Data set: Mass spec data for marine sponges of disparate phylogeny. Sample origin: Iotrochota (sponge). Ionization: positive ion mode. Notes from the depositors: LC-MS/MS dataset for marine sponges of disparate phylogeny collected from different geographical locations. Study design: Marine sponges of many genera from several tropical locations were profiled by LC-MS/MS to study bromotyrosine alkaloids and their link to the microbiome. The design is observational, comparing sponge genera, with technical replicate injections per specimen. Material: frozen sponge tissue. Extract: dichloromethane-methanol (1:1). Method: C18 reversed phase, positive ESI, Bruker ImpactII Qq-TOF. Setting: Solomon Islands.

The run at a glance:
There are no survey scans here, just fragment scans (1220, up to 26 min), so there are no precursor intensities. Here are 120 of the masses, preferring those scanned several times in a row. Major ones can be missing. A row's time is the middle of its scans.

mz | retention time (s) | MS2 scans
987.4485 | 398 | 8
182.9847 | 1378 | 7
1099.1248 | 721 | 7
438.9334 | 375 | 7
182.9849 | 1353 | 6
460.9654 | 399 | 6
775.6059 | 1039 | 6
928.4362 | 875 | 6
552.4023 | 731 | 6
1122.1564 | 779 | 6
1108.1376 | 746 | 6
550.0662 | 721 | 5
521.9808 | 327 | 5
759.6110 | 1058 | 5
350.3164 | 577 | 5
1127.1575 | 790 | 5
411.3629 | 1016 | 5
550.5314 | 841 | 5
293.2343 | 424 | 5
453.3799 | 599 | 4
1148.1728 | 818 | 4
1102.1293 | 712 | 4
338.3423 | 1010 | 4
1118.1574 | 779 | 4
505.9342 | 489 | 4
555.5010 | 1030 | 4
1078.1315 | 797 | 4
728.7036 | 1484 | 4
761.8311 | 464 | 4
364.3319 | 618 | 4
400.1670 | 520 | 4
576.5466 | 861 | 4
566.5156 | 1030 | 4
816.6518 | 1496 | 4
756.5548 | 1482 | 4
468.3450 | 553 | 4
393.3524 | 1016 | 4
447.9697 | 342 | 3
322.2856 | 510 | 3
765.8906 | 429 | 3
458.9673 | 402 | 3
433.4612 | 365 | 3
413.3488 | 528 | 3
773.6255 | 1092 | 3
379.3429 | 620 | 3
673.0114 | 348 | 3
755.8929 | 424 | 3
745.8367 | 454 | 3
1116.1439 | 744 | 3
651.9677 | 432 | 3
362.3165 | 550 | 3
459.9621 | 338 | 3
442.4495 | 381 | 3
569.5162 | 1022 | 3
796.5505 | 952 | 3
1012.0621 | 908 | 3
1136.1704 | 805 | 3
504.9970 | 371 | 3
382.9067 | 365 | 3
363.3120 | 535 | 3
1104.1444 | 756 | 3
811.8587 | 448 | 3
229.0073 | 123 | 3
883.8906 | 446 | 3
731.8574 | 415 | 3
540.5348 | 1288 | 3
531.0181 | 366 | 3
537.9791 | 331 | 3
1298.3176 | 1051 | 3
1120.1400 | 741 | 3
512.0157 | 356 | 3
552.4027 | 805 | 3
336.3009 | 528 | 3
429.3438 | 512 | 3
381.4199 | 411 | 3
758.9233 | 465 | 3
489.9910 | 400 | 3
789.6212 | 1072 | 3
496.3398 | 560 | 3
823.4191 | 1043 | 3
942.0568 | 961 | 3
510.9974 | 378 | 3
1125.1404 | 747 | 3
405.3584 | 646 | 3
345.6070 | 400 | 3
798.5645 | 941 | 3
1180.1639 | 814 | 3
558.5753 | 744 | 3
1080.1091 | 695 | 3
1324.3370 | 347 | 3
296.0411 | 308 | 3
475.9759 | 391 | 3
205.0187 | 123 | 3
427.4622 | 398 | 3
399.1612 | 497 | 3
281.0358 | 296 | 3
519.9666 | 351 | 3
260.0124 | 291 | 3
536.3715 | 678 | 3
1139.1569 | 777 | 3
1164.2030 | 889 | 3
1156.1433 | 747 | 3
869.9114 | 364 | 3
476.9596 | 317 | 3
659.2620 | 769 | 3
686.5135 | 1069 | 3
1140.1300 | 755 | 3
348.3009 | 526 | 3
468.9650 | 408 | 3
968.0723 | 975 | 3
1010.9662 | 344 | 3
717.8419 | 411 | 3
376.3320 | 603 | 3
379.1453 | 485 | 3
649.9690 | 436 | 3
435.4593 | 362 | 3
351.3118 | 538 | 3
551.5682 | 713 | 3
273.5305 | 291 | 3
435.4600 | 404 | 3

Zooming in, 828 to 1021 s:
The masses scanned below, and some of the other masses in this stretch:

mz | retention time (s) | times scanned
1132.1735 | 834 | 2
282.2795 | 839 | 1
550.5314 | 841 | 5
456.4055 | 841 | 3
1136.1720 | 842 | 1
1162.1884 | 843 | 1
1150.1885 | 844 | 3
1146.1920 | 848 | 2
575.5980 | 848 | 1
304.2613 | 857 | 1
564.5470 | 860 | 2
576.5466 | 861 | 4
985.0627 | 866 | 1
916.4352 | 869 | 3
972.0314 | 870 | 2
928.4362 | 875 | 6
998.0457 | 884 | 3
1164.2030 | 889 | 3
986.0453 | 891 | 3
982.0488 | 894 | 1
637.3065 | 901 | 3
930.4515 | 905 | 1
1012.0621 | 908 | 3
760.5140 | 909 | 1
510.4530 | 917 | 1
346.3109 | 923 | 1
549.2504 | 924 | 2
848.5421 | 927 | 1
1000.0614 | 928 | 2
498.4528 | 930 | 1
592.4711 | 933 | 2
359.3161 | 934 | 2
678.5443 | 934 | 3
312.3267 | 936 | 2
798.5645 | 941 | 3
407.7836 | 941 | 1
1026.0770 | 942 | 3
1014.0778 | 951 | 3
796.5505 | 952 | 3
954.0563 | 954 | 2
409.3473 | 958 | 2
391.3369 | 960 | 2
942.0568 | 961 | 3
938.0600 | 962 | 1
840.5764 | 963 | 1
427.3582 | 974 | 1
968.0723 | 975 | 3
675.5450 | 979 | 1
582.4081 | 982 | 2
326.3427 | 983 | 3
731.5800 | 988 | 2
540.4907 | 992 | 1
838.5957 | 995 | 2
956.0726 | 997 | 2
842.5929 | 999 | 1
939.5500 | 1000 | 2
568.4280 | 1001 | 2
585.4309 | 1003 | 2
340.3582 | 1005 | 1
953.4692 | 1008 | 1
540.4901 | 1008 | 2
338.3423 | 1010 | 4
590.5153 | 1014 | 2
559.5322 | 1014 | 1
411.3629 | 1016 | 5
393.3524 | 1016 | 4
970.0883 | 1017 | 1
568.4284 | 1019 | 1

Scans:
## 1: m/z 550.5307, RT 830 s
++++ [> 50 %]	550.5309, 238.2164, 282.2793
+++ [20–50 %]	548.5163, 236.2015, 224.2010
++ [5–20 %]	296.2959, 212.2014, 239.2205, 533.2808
Ranked ion formulas (unconfirmed): C34H68N3O2+ 0.09.

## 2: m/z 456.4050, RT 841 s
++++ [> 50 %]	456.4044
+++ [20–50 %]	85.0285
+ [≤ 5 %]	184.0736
Ion formula C27H54NO4+; adduct and structure open. Estimated probability 0.99. Likely class: Fatty Acyls.
Annotated peaks:
- 85.0285 C4H5O2+
- 456.4044 C27H54NO4+ precursor

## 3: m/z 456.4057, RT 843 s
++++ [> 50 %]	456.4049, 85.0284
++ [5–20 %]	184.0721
Ion formula C27H54NO4+; adduct and structure open. Estimated probability 0.99. Likely class: Fatty Acyls.
Annotated peaks:
- 85.0284 C4H5O2+
- 456.4049 C27H54NO4+ precursor

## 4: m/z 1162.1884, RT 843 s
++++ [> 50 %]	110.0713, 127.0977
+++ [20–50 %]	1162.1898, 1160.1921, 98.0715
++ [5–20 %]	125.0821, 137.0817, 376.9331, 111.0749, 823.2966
Fragments with one fitting formula: 137.0817 C6H9N4+, 127.0977 C5H11N4+, 125.0821 C5H9N4+, 110.0713 C5H8N3+.

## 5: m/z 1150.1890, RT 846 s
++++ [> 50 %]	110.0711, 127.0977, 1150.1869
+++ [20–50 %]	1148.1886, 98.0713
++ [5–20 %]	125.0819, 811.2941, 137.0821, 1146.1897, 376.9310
Fragments with one fitting formula: 137.0821 C6H9N4+, 127.0977 C5H11N4+, 125.0819 C5H9N4+, 110.0711 C5H8N3+, 98.0713 C4H8N3+.

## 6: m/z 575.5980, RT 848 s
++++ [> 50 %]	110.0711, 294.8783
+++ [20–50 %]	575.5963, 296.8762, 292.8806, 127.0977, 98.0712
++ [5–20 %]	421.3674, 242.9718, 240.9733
Fragments with one fitting formula: 127.0977 C5H11N4+, 110.0711 C5H8N3+, 98.0712 C4H8N3+.

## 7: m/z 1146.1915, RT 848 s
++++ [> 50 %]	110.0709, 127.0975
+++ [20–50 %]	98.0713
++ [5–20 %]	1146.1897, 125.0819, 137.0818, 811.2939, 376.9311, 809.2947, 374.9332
Fragments with one fitting formula: 137.0818 C6H9N4+, 127.0975 C5H11N4+, 125.0819 C5H9N4+, 110.0709 C5H8N3+, 98.0713 C4H8N3+.

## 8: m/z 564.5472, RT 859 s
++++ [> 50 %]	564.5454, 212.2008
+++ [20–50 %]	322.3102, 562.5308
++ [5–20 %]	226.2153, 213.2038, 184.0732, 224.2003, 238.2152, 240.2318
Ranked ion formulas (unconfirmed): C35H70N3O2+ 0.10.

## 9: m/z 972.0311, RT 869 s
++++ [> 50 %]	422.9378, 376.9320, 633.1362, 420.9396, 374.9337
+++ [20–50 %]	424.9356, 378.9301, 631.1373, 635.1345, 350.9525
Not annotated.

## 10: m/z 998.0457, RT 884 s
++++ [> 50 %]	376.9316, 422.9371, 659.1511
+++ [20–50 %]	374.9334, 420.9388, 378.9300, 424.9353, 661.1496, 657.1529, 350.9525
Not annotated.

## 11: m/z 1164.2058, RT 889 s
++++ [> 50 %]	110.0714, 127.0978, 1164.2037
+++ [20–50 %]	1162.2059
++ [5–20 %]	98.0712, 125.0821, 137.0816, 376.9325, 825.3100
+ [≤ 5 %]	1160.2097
Fragments with one fitting formula: 137.0816 C6H9N4+, 127.0978 C5H11N4+, 125.0821 C5H9N4+, 98.0712 C4H8N3+.

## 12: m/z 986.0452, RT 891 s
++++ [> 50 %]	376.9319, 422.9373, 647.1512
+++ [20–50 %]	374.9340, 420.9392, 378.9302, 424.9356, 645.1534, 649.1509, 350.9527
Unassigned.

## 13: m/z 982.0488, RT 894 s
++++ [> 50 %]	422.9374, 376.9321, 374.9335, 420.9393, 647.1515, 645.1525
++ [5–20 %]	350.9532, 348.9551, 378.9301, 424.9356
Unassigned.

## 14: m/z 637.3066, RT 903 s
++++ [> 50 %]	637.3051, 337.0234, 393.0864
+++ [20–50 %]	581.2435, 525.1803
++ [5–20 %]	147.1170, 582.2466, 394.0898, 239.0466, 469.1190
Ion formula probably C33H51O8P2+. Estimated probability 0.58.
Annotated peaks:
- 147.1170 C11H15+
- 239.0466 C11H12O4P+
- 337.0234 C11H15O8P2+
- 393.0864 C15H23O8P2+
- 525.1803 C25H35O8P2+
- 581.2435 C29H43O8P2+ (C4H8 lost)
- 637.3051 C33H51O8P2+ precursor
Ranked candidates for C33H50O8P2 [M+H]+:
- CC(C)(C)c1ccc(OP2(=O)OCC3(CO2)COP(=O)(Oc2ccc(C(C)(C)C)cc2C(C)(C)C)OC3)c(C(C)(C)C)c1 (47%)
- other (53%)

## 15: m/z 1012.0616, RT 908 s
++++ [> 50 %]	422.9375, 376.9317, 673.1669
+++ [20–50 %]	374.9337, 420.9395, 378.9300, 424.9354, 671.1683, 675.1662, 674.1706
No annotation.

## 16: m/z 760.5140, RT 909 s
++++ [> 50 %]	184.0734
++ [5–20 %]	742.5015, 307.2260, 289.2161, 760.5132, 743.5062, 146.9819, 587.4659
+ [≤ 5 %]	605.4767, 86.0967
Likely the lipid PS 34:2 (C40H74NO10P, [M+H]+). Estimated probability 0.81.
Annotated peaks:
- 86.0967 C5H12N+
- 184.0734 C5H15NO4P+
- 289.2161 C19H29O2+
- 307.2260 C19H31O3+
- 587.4659 C37H63O5+
- 605.4767 C37H65O6+
- 742.5015 C40H73NO9P+ (H2O lost)
- 760.5132 C40H75NO10P+ precursor

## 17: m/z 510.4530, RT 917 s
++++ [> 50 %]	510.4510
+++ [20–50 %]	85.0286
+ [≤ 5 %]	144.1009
Ion formula probably C31H60NO4+. Estimated probability 0.79. Likely class: Fatty Acyls.
Annotated peaks:
- 85.0286 C4H5O2+
- 144.1009 C7H14NO2+
- 510.4510 C31H60NO4+ precursor

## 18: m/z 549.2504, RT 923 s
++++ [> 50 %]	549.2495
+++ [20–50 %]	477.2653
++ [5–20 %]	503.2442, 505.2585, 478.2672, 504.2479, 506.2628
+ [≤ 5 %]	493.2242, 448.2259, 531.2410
[M+H]+ of C33H32N4O4; a weak lead is C=Cc1c(C)c2cc3nc4c5c6nc(cc7[nH]c(cc1[nH]2)c(C)c7CC)C(C)=C6C(=O)OC5(O)C(=O)CCC4C3C or something close to it. Estimated probability 0.51. Likely class: Tetrapyrroles and derivatives.
Annotated peaks:
- 448.2259 C31H30NO2+
- 477.2653 C31H33N4O+ (C2O3 lost)
- 503.2442 C32H31N4O2+ (CH2O2 lost)
- 505.2585 C32H33N4O2+ (CO2 lost)
- 549.2495 C33H33N4O4+ precursor
Ranked candidates for C33H32N4O4 [M+H]+:
- C=Cc1c(C)c2cc3nc4c5c6nc(cc7[nH]c(cc1[nH]2)c(C)c7CC)C(C)=C6C(=O)OC5(O)C(=O)CCC4C3C (35%)
- C=CC1=C(C)c2cc3[nH]c(c4c5[nH]c(cc6nc(cc1n2)C(C)=C6CC)c(C)c5C(=O)OC4=O)C(CCC=O)C3C (in silico) (4%)
- other (61%)

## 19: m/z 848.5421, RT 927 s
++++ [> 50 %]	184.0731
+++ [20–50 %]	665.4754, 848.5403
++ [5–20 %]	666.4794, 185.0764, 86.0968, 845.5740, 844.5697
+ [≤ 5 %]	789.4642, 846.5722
Ion formula probably C45H80NNaO10P+. Another ion of the same compound would help confirm this. Estimated probability 0.77.
Annotated peaks:
- 86.0968 C5H12N+
- 789.4642 C42H71NaO10P+ (C3H9N lost)
- 848.5403 C45H80NNaO10P+ precursor

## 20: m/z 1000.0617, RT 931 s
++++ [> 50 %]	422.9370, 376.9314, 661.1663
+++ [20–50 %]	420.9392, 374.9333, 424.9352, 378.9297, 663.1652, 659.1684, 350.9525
Unassigned.

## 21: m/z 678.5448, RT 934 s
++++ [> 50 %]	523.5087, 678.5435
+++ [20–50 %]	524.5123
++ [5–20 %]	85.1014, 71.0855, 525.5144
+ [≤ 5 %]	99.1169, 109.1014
Fragments with one fitting formula: 85.1014 C6H13+, 71.0855 C5H11+.

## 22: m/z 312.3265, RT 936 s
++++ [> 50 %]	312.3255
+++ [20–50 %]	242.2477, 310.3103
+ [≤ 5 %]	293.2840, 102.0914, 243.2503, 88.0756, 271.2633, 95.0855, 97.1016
C20H42NO+; most likely C20H41NO as [M+H]+. No structure assigned. Estimated probability 0.99.
Annotated peaks:
- 88.0756 C4H10NO+
- 95.0855 C7H11+
- 97.1016 C7H13+
- 102.0914 C5H12NO+
- 242.2477 C15H32NO+ (C5H10 lost)
- 312.3255 C20H42NO+ precursor
Ranked candidates for C20H41NO [M+H]+:
- amylamine-C15:0, CCCCCCCCCCCCCCC(=O)NCCCCC (15%)
- CCCCCCCCCCCCCCC(=O)NCC(C)CC (in silico) (5%)
- other (80%)

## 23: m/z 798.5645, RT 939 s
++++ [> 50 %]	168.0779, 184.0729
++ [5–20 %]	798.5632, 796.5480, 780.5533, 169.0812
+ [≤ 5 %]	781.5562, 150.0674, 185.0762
Likely the lipid PC 36:4;O (C44H80NO9P, [M+H]+). Estimated probability 0.74.
Annotated peaks:
- 168.0779 C5H15NO3P+
- 184.0729 C5H15NO4P+
- 780.5533 C44H79NO8P+ (H2O lost)
- 798.5632 C44H81NO9P+ precursor

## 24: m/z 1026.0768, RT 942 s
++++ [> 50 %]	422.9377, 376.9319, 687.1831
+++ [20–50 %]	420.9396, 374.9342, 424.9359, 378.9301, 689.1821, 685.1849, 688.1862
Unknown.

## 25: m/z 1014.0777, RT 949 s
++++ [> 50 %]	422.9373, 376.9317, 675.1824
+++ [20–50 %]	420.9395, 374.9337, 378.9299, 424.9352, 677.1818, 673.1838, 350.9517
Unassigned.

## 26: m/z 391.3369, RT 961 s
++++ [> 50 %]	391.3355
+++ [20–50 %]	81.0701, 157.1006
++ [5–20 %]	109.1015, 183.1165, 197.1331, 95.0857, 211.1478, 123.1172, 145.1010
Ion formula probably C29H43+. Estimated probability 0.76.
Annotated peaks:
- 81.0701 C6H9+
- 95.0857 C7H11+
- 109.1015 C8H13+
- 123.1172 C9H15+
- 145.1010 C11H13+
- 157.1006 C12H13+
- 183.1165 C14H15+
- 197.1331 C15H17+
- 211.1478 C16H19+
- 391.3355 C29H43+ precursor

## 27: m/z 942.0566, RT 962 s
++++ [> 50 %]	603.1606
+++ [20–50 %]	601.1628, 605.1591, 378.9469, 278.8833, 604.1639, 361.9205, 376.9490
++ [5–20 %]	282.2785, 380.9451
No annotation.

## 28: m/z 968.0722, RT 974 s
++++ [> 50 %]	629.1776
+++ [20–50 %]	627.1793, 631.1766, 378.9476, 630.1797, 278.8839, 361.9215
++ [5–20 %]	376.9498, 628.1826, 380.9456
Not annotated.

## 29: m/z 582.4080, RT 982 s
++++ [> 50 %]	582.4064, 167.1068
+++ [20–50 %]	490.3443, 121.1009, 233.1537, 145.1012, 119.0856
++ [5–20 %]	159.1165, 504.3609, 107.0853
Precursor loses C6H6 to 504.3609. Fragments with one fitting formula: 167.1068 C10H15O2+, 159.1165 C12H15+, 145.1012 C11H13+, 121.1009 C9H13+, 119.0856 C9H11+, 107.0853 C8H11+.

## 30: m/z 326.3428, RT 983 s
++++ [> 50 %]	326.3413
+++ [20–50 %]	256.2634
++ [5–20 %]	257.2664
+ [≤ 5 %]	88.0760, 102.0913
C21H44NO+; most likely C21H43NO as [M+H]+. No structure assigned. Estimated probability 1.00. Likely class: Fatty Acyls.
Annotated peaks:
- 88.0760 C4H10NO+
- 102.0913 C5H12NO+
- 256.2634 C16H34NO+ (C5H10 lost)
- 326.3413 C21H44NO+ precursor
Ranked candidates for C21H43NO [M+H]+:
- amylamine-C16:0, CCCCCCCCCCCCCCCC(=O)NCCCCC (16%)
- N-(3-methylbutyl)hexadecanamide, CCCCCCCCCCCCCCCC(=O)NCCC(C)C (10%)
- CCCCCCCCCCCCCCCC(=O)NCC(C)CC (in silico) (6%)
- other (68%)

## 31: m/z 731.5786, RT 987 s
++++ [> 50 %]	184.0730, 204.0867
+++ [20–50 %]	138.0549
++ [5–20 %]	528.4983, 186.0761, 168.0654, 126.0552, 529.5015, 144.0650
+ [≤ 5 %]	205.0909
Precursor loses C8H13NO5 to 528.4983. Fragments with one fitting formula: 168.0654 C8H10NO3+, 144.0650 C6H10NO3+, 138.0549 C7H8NO2+, 126.0552 C6H8NO2+.

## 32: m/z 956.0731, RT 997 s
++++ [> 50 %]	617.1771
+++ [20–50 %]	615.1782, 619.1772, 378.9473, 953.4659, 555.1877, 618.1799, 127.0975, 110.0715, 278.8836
Fragments with one fitting formula: 127.0975 C5H11N4+.

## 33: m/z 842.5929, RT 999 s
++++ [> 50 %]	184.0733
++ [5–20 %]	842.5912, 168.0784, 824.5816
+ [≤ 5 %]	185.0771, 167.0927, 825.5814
Ion formula probably C46H85NO10P+. Estimated probability 0.81. Likely class: Glycerophospholipids.
Annotated peaks:
- 168.0784 C5H15NO3P+
- 184.0733 C5H15NO4P+
- 824.5816 C46H83NO9P+ (H2O lost)
- 842.5912 C46H85NO10P+ precursor

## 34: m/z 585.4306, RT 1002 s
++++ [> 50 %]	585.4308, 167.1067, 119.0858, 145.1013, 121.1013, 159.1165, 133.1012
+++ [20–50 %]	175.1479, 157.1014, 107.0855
Tentatively Antheraxanthin, CC(C=CC=C(C)C=CC1=C(C)CC(O)CC1(C)C)=CC=CC=C(C)C=CC=C(C)C=CC12OC1(C)CC(O)CC2(C)C (C40H56O3, [M+H]+). Estimated probability 0.51. Likely class: Prenol lipids.
Annotated peaks:
- 107.0855 C8H11+
- 119.0858 C9H11+
- 121.1013 C9H13+
- 133.1012 C10H13+
- 145.1013 C11H13+
- 157.1014 C12H13+
- 159.1165 C12H15+
- 167.1067 C10H15O2+
- 175.1479 C13H19+
- 585.4308 C40H57O3+ precursor
Ranked candidates for C40H56O3 [M+H]+:
- Antheraxanthin, CC(C=CC=C(C)C=CC1=C(C)CC(O)CC1(C)C)=CC=CC=C(C)C=CC=C(C)C=CC12OC1(C)CC(O)CC2(C)C (51%)
- Flavoxanthin, CC(C=CC=C(C)C=CC1C(C)=CC(O)CC1(C)C)=CC=CC=C(C)C=CC=C(C)C1C=C2C(C)(C)CC(O)CC2(C)O1 (14%)
- CC(C=CC=C(C)C=CC1C(C)=CC(O)CC1(C)C)=CC=CC=C(C)C=CC=C(C)C=CC1(O)C(C)=CC(O)CC1(C)C (7%)
- other (28%)

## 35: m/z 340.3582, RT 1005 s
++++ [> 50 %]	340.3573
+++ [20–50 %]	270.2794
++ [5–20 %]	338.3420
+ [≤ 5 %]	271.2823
Ion formula C22H46NO+; adduct and structure open. Estimated probability 0.98. Likely class: Fatty Acyls.
Annotated peaks:
- 270.2794 C17H36NO+ (C5H10 lost)
- 340.3573 C22H46NO+ precursor

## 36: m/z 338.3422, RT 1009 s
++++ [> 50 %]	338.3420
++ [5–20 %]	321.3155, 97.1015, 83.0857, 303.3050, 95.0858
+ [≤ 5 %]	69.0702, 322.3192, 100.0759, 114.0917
C22H44NO+; most likely C22H43NO as [M+H]+. No structure assigned. Estimated probability 0.98. Likely class: Fatty Acyls.
Annotated peaks:
- 69.0702 C5H9+
- 83.0857 C6H11+
- 95.0858 C7H11+
- 97.1015 C7H13+
- 100.0759 C5H10NO+
- 114.0917 C6H12NO+
- 303.3050 C22H39+ (H2O + NH3 lost)
- 321.3155 C22H41O+ (NH3 lost)
- 338.3420 C22H44NO+ precursor

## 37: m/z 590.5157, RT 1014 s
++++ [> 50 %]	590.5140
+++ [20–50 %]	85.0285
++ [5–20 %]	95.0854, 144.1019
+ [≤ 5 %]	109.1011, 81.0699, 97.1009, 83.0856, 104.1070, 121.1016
Ranked ion formulas (unconfirmed): C37H68NO4+ 0.88. Assuming C37H68NO4+: fragment formulas: 121.1016 C9H13+, 109.1011 C8H13+, 97.1009 C7H13+, 95.0854 C7H11+, 85.0285 C4H5O2+, 83.0856 C6H11+, 81.0699 C6H9+.

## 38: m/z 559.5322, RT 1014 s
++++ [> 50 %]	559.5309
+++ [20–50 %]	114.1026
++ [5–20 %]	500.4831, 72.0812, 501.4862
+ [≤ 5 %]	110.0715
Fragments with one fitting formula: 114.1026 C5H12N3+, 72.0812 C4H10N+.

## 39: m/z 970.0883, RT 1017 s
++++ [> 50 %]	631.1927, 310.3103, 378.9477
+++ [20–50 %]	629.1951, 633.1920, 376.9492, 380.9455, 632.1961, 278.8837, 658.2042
No confident match or formula.

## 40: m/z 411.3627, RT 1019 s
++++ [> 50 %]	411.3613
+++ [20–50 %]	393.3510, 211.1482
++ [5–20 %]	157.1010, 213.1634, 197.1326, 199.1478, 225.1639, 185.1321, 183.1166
Ion formula C29H47O+; adduct and structure open. Estimated probability 0.99. Likely class: Steroids and steroid derivatives.
Annotated peaks:
- 157.1010 C12H13+
- 183.1166 C14H15+
- 185.1321 C14H17+
- 197.1326 C15H17+
- 199.1478 C15H19+
- 211.1482 C16H19+
- 213.1634 C16H21+
- 225.1639 C17H21+
- 393.3510 C29H45+ (H2O lost)
- 411.3613 C29H47O+ precursor

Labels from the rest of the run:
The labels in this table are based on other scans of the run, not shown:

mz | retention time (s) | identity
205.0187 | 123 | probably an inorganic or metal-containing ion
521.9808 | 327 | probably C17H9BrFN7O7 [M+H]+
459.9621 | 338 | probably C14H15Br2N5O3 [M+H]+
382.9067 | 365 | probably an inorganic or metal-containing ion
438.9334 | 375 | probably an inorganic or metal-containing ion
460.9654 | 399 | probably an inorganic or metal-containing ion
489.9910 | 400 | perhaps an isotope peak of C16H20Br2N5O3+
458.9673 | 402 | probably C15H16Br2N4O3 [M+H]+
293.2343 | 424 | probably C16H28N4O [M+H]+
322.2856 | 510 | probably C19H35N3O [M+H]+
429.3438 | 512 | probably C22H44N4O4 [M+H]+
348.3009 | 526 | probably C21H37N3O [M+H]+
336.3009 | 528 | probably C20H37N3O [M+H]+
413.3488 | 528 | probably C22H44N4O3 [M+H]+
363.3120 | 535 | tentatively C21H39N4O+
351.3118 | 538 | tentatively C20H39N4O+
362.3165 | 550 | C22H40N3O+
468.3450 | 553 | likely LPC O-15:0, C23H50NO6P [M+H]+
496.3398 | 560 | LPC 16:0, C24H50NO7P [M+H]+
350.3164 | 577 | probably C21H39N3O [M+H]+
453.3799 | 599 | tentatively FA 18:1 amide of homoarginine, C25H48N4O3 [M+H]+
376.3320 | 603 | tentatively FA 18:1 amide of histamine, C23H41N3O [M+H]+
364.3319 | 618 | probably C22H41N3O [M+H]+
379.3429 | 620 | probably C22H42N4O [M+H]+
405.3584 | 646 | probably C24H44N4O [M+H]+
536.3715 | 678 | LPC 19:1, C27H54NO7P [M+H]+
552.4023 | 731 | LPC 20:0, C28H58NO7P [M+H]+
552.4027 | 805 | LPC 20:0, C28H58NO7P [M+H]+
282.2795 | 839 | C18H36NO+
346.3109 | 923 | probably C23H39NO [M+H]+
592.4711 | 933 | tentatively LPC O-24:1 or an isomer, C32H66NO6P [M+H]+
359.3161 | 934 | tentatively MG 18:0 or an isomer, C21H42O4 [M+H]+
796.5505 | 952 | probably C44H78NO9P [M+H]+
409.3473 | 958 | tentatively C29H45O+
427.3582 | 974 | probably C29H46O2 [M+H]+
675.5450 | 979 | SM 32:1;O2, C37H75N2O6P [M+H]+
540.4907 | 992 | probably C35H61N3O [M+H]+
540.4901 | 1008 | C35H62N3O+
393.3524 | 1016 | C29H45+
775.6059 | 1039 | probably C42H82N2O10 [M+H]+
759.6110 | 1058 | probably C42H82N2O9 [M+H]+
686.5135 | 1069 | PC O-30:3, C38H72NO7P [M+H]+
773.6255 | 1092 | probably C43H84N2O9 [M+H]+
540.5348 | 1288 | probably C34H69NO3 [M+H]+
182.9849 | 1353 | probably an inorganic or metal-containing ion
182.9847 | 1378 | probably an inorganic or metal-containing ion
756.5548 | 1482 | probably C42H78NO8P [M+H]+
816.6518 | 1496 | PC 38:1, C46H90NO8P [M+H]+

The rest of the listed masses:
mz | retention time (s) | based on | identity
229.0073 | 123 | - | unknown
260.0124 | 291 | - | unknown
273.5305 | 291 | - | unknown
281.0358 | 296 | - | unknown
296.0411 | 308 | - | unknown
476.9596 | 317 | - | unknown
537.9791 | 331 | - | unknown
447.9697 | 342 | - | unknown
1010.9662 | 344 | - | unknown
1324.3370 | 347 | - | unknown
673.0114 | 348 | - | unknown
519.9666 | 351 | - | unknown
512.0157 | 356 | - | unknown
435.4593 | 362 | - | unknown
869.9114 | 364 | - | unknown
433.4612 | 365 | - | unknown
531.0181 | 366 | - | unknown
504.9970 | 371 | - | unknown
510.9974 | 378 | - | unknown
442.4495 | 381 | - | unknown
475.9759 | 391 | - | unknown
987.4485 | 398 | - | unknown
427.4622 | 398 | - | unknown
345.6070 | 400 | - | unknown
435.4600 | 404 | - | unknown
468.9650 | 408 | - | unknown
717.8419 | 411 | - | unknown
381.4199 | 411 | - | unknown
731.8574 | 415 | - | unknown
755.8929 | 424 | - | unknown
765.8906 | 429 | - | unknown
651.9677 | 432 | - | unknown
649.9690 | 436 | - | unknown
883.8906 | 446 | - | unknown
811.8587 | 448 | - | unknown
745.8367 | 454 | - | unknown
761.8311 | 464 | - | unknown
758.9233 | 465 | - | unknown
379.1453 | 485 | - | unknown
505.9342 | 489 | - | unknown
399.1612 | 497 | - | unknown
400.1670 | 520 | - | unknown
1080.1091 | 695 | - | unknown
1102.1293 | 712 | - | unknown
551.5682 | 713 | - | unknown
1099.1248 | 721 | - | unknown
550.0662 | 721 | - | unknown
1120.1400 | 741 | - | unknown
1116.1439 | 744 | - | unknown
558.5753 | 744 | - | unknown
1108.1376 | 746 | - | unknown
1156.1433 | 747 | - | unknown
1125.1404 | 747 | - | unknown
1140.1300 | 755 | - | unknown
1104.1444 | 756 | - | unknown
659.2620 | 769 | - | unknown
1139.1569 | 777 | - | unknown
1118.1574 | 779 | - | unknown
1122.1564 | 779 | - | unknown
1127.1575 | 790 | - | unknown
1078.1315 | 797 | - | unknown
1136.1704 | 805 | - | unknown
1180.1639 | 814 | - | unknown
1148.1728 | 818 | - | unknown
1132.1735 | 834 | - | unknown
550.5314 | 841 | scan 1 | unknown
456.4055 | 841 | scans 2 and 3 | C27H54NO4+
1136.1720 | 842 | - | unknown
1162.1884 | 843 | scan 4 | unknown
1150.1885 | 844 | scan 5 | unknown
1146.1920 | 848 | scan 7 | unknown
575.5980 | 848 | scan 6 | unknown
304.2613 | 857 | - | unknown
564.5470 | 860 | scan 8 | unknown
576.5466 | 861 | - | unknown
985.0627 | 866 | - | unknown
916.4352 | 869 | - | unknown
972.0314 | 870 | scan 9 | unknown
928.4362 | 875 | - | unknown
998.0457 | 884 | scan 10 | unknown
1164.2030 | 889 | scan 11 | unknown
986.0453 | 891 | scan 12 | unknown
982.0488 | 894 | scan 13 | unknown
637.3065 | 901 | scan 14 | tentatively C33H51O8P2+
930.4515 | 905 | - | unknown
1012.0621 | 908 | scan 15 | unknown
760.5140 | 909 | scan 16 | likely PS 34:2, C40H74NO10P [M+H]+
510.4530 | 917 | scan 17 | tentatively C31H60NO4+
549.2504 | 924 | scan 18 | tentatively C=Cc1c(C)c2cc3nc4c5c6nc(cc7[nH]c(cc1[nH]2)c(C)c7CC)C(C)=C6C(=O)OC5(O)C(=O)CCC4C3C or an isomer, C33H32N4O4 [M+H]+
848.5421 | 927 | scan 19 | tentatively C45H80NNaO10P+
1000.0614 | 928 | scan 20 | unknown
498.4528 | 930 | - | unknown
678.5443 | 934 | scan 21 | unknown
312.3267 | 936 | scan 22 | probably C20H41NO [M+H]+
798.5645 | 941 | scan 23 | likely PC 36:4;O, C44H80NO9P [M+H]+
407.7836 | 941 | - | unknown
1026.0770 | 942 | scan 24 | unknown
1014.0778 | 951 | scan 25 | unknown
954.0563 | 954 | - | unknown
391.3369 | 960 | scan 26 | tentatively C29H43+
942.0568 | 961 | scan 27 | unknown
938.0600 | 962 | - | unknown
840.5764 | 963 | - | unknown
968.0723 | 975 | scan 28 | unknown
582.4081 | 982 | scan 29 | unknown
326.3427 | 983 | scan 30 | probably C21H43NO [M+H]+
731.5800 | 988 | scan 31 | unknown
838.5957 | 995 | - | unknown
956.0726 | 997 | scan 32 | unknown
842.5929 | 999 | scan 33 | tentatively C46H85NO10P+
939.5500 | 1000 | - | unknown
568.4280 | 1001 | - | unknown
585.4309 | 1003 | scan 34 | tentatively Antheraxanthin, C40H56O3 [M+H]+
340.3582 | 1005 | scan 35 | C22H46NO+
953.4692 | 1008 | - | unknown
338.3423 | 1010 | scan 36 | probably C22H43NO [M+H]+
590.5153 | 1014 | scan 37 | unknown
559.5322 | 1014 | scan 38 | unknown
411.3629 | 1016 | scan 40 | C29H47O+
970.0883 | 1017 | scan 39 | unknown
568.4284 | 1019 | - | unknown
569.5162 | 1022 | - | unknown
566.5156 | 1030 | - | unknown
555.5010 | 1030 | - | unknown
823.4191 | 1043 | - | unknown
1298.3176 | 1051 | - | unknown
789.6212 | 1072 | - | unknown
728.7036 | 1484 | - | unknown